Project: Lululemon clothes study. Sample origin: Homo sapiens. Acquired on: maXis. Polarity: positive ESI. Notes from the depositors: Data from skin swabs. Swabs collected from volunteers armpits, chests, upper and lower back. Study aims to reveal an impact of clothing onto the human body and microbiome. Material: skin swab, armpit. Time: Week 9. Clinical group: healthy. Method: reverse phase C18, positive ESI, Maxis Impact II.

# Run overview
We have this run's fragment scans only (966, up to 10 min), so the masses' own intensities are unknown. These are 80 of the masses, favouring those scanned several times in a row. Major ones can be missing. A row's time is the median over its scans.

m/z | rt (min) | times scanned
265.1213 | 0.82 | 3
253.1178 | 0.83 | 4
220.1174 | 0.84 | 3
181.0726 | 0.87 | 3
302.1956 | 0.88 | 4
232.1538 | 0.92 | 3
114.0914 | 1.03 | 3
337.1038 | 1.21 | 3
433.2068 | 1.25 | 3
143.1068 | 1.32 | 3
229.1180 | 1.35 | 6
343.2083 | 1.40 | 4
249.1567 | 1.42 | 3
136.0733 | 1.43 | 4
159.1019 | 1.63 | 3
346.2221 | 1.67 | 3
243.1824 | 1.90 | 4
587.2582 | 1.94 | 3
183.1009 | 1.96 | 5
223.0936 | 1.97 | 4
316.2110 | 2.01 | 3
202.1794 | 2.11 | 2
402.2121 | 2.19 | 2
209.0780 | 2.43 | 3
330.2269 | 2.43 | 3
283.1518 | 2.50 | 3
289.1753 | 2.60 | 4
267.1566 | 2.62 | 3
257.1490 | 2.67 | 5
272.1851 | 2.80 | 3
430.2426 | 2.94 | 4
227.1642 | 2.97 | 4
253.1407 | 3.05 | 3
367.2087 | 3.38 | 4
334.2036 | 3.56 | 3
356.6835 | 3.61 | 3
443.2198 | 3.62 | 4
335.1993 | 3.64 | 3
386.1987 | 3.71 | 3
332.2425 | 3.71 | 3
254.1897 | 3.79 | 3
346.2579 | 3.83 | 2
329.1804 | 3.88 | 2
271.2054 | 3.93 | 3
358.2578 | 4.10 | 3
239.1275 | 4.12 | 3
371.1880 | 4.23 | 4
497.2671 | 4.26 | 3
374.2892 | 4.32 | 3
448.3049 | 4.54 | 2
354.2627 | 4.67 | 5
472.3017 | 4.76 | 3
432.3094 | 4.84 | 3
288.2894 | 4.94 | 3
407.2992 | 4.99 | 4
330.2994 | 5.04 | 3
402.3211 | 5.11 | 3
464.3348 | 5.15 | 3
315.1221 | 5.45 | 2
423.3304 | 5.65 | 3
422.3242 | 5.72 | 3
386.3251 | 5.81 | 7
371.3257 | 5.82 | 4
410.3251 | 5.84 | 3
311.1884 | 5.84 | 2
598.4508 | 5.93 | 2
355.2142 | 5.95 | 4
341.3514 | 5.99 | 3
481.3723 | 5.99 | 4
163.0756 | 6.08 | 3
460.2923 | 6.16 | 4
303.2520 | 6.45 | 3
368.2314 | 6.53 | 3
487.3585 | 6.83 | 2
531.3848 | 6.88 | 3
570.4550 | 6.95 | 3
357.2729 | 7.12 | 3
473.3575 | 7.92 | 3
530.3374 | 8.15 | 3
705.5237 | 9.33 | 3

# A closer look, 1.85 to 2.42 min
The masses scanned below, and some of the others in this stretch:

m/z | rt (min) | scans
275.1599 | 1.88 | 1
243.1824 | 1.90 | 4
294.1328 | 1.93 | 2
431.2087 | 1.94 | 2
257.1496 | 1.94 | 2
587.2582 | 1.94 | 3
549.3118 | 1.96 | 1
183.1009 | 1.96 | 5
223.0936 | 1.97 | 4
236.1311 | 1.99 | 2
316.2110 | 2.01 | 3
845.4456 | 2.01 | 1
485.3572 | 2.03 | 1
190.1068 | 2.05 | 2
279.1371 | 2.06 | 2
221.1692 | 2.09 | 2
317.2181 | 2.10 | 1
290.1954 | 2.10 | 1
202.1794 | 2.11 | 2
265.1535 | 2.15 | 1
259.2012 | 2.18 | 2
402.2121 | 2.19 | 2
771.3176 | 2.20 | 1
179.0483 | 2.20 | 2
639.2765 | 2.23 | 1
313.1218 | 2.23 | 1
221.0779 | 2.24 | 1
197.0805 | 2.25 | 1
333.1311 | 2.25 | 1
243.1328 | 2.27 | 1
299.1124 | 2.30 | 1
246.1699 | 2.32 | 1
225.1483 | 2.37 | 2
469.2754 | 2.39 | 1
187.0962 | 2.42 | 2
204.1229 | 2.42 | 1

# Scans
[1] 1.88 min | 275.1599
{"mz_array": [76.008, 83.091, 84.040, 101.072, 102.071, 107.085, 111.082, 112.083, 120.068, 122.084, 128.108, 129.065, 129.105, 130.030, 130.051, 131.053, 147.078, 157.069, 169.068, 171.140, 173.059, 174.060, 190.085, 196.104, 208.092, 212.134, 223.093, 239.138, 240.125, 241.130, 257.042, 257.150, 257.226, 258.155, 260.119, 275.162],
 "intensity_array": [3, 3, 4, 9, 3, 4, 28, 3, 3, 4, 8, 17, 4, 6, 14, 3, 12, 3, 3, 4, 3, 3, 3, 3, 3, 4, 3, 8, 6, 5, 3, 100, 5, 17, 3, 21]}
Ion formula C12H23N2O5+; adduct and structure open. Class: Carboxylic acids and derivatives.
Peak formulas, by exact mass:
  101.072 C4H9N2O+
  111.082 C7H11O+
  128.108 C7H14NO+
  129.065 C5H9N2O2+
  130.051 C5H8NO3+
  147.078 C5H11N2O3+
  239.138 C12H19N2O3+
  240.125 C12H18NO4+
  257.150 C12H21N2O4+
  275.162 C12H23N2O5+ precursor

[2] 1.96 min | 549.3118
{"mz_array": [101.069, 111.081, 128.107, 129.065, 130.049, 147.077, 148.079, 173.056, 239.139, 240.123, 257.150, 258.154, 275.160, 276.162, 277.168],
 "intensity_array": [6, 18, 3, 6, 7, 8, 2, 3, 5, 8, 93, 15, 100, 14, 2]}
Ion formula C24H45N4O10+; adduct and structure open. Class: Carboxylic acids and derivatives.
Peak formulas, by exact mass:
  101.069 C4H9N2O+
  111.081 C7H11O+
  129.065 C5H9N2O2+
  130.049 C5H8NO3+
  147.077 C5H11N2O3+
  239.139 C12H19N2O3+
  240.123 C12H18NO4+
  257.150 C12H21N2O4+
  275.160 C12H23N2O5+

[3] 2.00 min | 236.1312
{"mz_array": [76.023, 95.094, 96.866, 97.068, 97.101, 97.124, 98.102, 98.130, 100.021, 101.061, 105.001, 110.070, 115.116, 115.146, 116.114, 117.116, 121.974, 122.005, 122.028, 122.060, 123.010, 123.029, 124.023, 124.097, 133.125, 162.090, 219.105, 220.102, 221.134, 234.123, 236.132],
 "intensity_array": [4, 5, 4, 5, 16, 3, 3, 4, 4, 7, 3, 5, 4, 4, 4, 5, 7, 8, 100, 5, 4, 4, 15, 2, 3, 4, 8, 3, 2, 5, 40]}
C10H22NO3S+; most likely C10H21NO3S as [M+H]+. No structure assigned. Class: Carboxylic acids and derivatives. This scan alone may not settle the call.
Peak formulas, by exact mass:
  76.023 C2H6NS+
  97.101 C7H13+
  100.021 C4H6NS+
  101.061 C5H9O2+
  122.028 C3H8NO2S+
  122.060 C7H8NO+
  123.010 C3H7O3S+
  124.023 C6H6NS+
  219.105 C10H19O3S+
  236.132 C10H22NO3S+ precursor
Structure candidates for C10H21NO3S [M+H]+, most likely first:
  S-(1-hydroxy-3-methylhexan-3-yl)-cysteine, CCCC(C)(CCO)SCC(N)C(=O)O 37%
  something else 63%

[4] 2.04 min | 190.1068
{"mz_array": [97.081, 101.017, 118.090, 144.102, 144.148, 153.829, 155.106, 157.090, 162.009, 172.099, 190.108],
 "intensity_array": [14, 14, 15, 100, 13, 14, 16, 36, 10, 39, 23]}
Ion formula C8H16NO4+; adduct and structure open.

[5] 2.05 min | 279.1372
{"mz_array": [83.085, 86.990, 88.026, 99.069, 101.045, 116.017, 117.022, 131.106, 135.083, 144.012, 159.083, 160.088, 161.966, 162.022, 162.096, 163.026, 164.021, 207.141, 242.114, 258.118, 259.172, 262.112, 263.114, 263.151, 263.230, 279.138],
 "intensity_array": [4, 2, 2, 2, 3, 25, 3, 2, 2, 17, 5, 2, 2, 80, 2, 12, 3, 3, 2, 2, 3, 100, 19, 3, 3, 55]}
C11H23N2O4S+; most likely C11H22N2O4S as [M+H]+. No structure assigned. Class: Carboxylic acids and derivatives.
Peak formulas, by exact mass:
  116.017 C4H6NOS+
  144.012 C5H6NO2S+
  159.083 C8H15OS+
  162.022 C5H8NO3S+
  262.112 C11H20NO4S+
  279.138 C11H23N2O4S+ precursor

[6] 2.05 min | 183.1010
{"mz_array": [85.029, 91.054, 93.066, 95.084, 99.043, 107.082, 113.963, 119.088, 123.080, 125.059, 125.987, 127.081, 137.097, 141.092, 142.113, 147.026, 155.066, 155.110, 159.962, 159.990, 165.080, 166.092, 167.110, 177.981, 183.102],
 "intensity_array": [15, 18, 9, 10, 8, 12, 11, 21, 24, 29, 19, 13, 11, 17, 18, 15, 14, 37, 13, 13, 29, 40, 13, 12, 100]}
C10H15O3+; most likely C10H14O3 as [M+H]+. No structure assigned.

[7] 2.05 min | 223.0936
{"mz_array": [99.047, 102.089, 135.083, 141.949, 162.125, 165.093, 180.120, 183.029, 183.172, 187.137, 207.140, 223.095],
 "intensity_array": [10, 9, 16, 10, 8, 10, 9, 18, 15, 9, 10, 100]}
Ion formula probably C10H16NaO4+. Another ion of the same compound would help confirm this.

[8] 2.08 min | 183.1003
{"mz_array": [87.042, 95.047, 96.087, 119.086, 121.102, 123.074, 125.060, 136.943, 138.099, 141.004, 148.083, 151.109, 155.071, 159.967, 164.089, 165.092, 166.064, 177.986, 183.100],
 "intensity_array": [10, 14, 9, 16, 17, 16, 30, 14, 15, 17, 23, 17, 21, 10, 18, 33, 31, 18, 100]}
Ion formula C10H15O3+; adduct and structure open. This scan alone may not settle the call.

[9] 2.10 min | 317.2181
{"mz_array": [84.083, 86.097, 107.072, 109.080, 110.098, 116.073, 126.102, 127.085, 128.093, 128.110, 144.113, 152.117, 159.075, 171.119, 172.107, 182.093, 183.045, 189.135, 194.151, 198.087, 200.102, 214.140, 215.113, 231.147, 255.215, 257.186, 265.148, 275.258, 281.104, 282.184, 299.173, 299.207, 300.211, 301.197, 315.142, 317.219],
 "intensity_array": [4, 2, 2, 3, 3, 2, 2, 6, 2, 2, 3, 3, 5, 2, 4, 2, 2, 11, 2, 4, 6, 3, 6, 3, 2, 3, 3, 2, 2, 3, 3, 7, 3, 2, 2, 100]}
Precursor loses H2O to 299.207, H2O + NH3 to 282.184. Candidate ion formulas, none certain: C14H29N4O4+, score 0.78. Top candidate: [M+H]+ of C14H28N4O4. Under C14H29N4O4+: assigned ions: 299.207 C14H27N4O3+, 282.184 C14H24N3O3+, 257.186 C13H25N2O3+, 215.113 C8H15N4O3+, 200.102 C8H14N3O3+, 194.151 C7H20N3O3+, 189.135 C7H17N4O2+, 172.107 C7H14N3O2+, 159.075 C6H11N2O3+, 152.117 C8H14N3+, 144.113 C6H14N3O+, 126.102 C6H12N3+, 110.098 C7H12N+, 107.072 C4H11O3+, 86.097 C5H12N+.

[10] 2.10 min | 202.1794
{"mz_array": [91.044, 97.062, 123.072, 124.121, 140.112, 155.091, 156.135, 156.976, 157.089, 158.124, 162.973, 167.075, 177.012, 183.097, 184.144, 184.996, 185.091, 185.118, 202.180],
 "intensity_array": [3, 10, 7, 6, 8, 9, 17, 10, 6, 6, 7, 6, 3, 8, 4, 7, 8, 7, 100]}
Ion formula probably C11H24NO2+. This scan alone may not settle the call.

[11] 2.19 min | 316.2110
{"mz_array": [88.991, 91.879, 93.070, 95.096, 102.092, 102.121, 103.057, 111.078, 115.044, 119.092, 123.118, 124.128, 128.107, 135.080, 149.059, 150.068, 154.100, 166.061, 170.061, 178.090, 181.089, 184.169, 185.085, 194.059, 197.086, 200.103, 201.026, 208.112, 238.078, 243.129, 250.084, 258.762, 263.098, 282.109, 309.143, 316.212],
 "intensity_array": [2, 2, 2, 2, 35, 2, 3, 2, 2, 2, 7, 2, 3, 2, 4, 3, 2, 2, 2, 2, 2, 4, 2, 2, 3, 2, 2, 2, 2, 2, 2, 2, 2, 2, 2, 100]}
C16H30NO5+; most likely C16H29NO5 as [M+H]+. No structure assigned. This scan alone may not settle the call.
Peak formulas, by exact mass:
  93.070 C7H9+
  102.092 C5H12NO+
  123.118 C9H15+
  128.107 C7H14NO+
  135.080 C9H11O+
  149.059 C9H9O2+
  184.169 C11H22NO+
  316.212 C16H30NO5+ precursor
Structure candidates for C16H29NO5 [M+H]+, most likely first:
  COC(=O)CCC(=O)OCCN1C(C)(C)CC(O)CC1(C)C 9%
  CC1(C)CC(OC(=O)CCCC(=O)O)CC(C)(C)N1CCO (in silico) 3%
  something else 88%

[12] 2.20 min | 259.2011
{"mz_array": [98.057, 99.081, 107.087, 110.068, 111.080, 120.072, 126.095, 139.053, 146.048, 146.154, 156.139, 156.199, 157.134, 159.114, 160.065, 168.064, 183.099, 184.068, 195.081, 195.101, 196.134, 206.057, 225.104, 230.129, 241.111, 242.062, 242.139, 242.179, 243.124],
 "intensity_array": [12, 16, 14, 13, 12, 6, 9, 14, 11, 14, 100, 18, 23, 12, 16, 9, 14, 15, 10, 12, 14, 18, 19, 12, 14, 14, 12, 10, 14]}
Ion formula probably C13H27N2O3+. This scan alone may not settle the call.

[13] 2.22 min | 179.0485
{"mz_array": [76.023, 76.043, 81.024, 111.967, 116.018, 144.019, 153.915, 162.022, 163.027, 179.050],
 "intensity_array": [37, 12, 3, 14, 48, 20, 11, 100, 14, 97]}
Likely Cys-gly, NC(CS)C(=O)NCC(=O)O or a close isomer (C5H10N2O3S, [M+H]+). Class: Carboxylic acids and derivatives.
Peak formulas, by exact mass:
  76.023 C2H6NS+
  116.018 C4H6NOS+
  162.022 C5H8NO3S+
  179.050 C5H11N2O3S+ precursor

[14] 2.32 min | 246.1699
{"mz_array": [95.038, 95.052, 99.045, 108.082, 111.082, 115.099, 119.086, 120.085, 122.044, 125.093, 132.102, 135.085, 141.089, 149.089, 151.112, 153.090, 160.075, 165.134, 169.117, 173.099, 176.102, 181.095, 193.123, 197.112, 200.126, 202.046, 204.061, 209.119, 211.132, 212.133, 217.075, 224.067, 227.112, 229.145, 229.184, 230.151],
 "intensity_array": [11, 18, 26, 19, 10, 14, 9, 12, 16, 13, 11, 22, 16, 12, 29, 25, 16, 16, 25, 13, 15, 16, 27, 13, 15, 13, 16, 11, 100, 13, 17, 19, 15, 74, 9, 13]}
Ion formula C12H24NO4+; adduct and structure open.
Peak formulas, by exact mass:
  99.045 C5H7O2+
  111.082 C7H11O+
  119.086 C9H11+
  141.089 C8H13O2+
  151.112 C10H15O+
  153.090 C9H13O2+
  193.123 C12H17O2+
  200.126 C10H18NO3+
  211.132 C12H19O3+
  229.145 C12H21O4+

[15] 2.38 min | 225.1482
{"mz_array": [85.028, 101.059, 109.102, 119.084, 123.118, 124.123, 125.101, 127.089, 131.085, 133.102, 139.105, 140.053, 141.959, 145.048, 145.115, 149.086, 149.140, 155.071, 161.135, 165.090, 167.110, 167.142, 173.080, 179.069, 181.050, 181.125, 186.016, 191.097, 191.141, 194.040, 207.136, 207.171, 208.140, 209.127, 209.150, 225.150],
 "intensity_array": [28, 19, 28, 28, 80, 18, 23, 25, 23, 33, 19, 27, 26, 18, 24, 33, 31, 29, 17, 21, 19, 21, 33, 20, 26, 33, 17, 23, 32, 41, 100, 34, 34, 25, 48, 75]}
Ion formula C13H21O3+; adduct and structure open. This scan alone may not settle the call. Some main peaks are unassigned, so the spectrum may be mixed.

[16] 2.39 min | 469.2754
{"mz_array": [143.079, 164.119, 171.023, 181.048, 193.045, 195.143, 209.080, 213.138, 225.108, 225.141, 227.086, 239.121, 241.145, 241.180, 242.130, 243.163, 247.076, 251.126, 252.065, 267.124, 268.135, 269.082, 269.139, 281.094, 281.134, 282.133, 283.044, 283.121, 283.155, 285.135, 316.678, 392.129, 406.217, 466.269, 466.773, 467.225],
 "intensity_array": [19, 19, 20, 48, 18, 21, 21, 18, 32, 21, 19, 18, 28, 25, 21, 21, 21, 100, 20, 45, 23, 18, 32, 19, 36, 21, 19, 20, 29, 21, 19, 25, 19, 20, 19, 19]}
Unknown.

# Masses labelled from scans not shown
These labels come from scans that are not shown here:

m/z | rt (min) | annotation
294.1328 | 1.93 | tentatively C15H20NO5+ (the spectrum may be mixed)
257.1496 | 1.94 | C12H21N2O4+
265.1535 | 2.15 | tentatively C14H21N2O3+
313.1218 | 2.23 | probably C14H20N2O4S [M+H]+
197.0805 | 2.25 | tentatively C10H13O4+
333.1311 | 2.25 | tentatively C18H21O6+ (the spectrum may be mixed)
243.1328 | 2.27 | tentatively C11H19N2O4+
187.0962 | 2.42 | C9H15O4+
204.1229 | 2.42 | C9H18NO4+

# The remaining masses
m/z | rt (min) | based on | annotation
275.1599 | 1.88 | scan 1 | C12H23N2O5+
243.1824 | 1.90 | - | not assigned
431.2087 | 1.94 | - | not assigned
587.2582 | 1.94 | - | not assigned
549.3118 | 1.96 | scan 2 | C24H45N4O10+
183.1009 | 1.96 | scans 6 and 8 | probably C10H14O3 [M+H]+
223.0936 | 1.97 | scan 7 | tentatively C10H16NaO4+
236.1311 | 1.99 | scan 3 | probably C10H21NO3S [M+H]+
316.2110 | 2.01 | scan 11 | probably C16H29NO5 [M+H]+
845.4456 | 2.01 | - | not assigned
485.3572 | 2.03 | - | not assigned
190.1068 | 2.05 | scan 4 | probably C8H16NO4+
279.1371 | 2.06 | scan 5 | probably C11H22N2O4S [M+H]+
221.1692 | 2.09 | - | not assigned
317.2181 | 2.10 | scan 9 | not assigned
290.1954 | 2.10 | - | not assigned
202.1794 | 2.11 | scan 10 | tentatively C11H24NO2+
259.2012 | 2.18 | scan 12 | tentatively C13H27N2O3+
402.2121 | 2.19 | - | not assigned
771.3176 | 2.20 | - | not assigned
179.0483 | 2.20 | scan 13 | likely Cys-gly or an isomer, C5H10N2O3S [M+H]+
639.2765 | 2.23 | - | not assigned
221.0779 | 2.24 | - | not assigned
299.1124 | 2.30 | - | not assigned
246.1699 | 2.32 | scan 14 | C12H24NO4+
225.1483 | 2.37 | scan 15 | probably C13H21O3+ (the spectrum may be mixed)
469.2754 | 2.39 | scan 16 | not assigned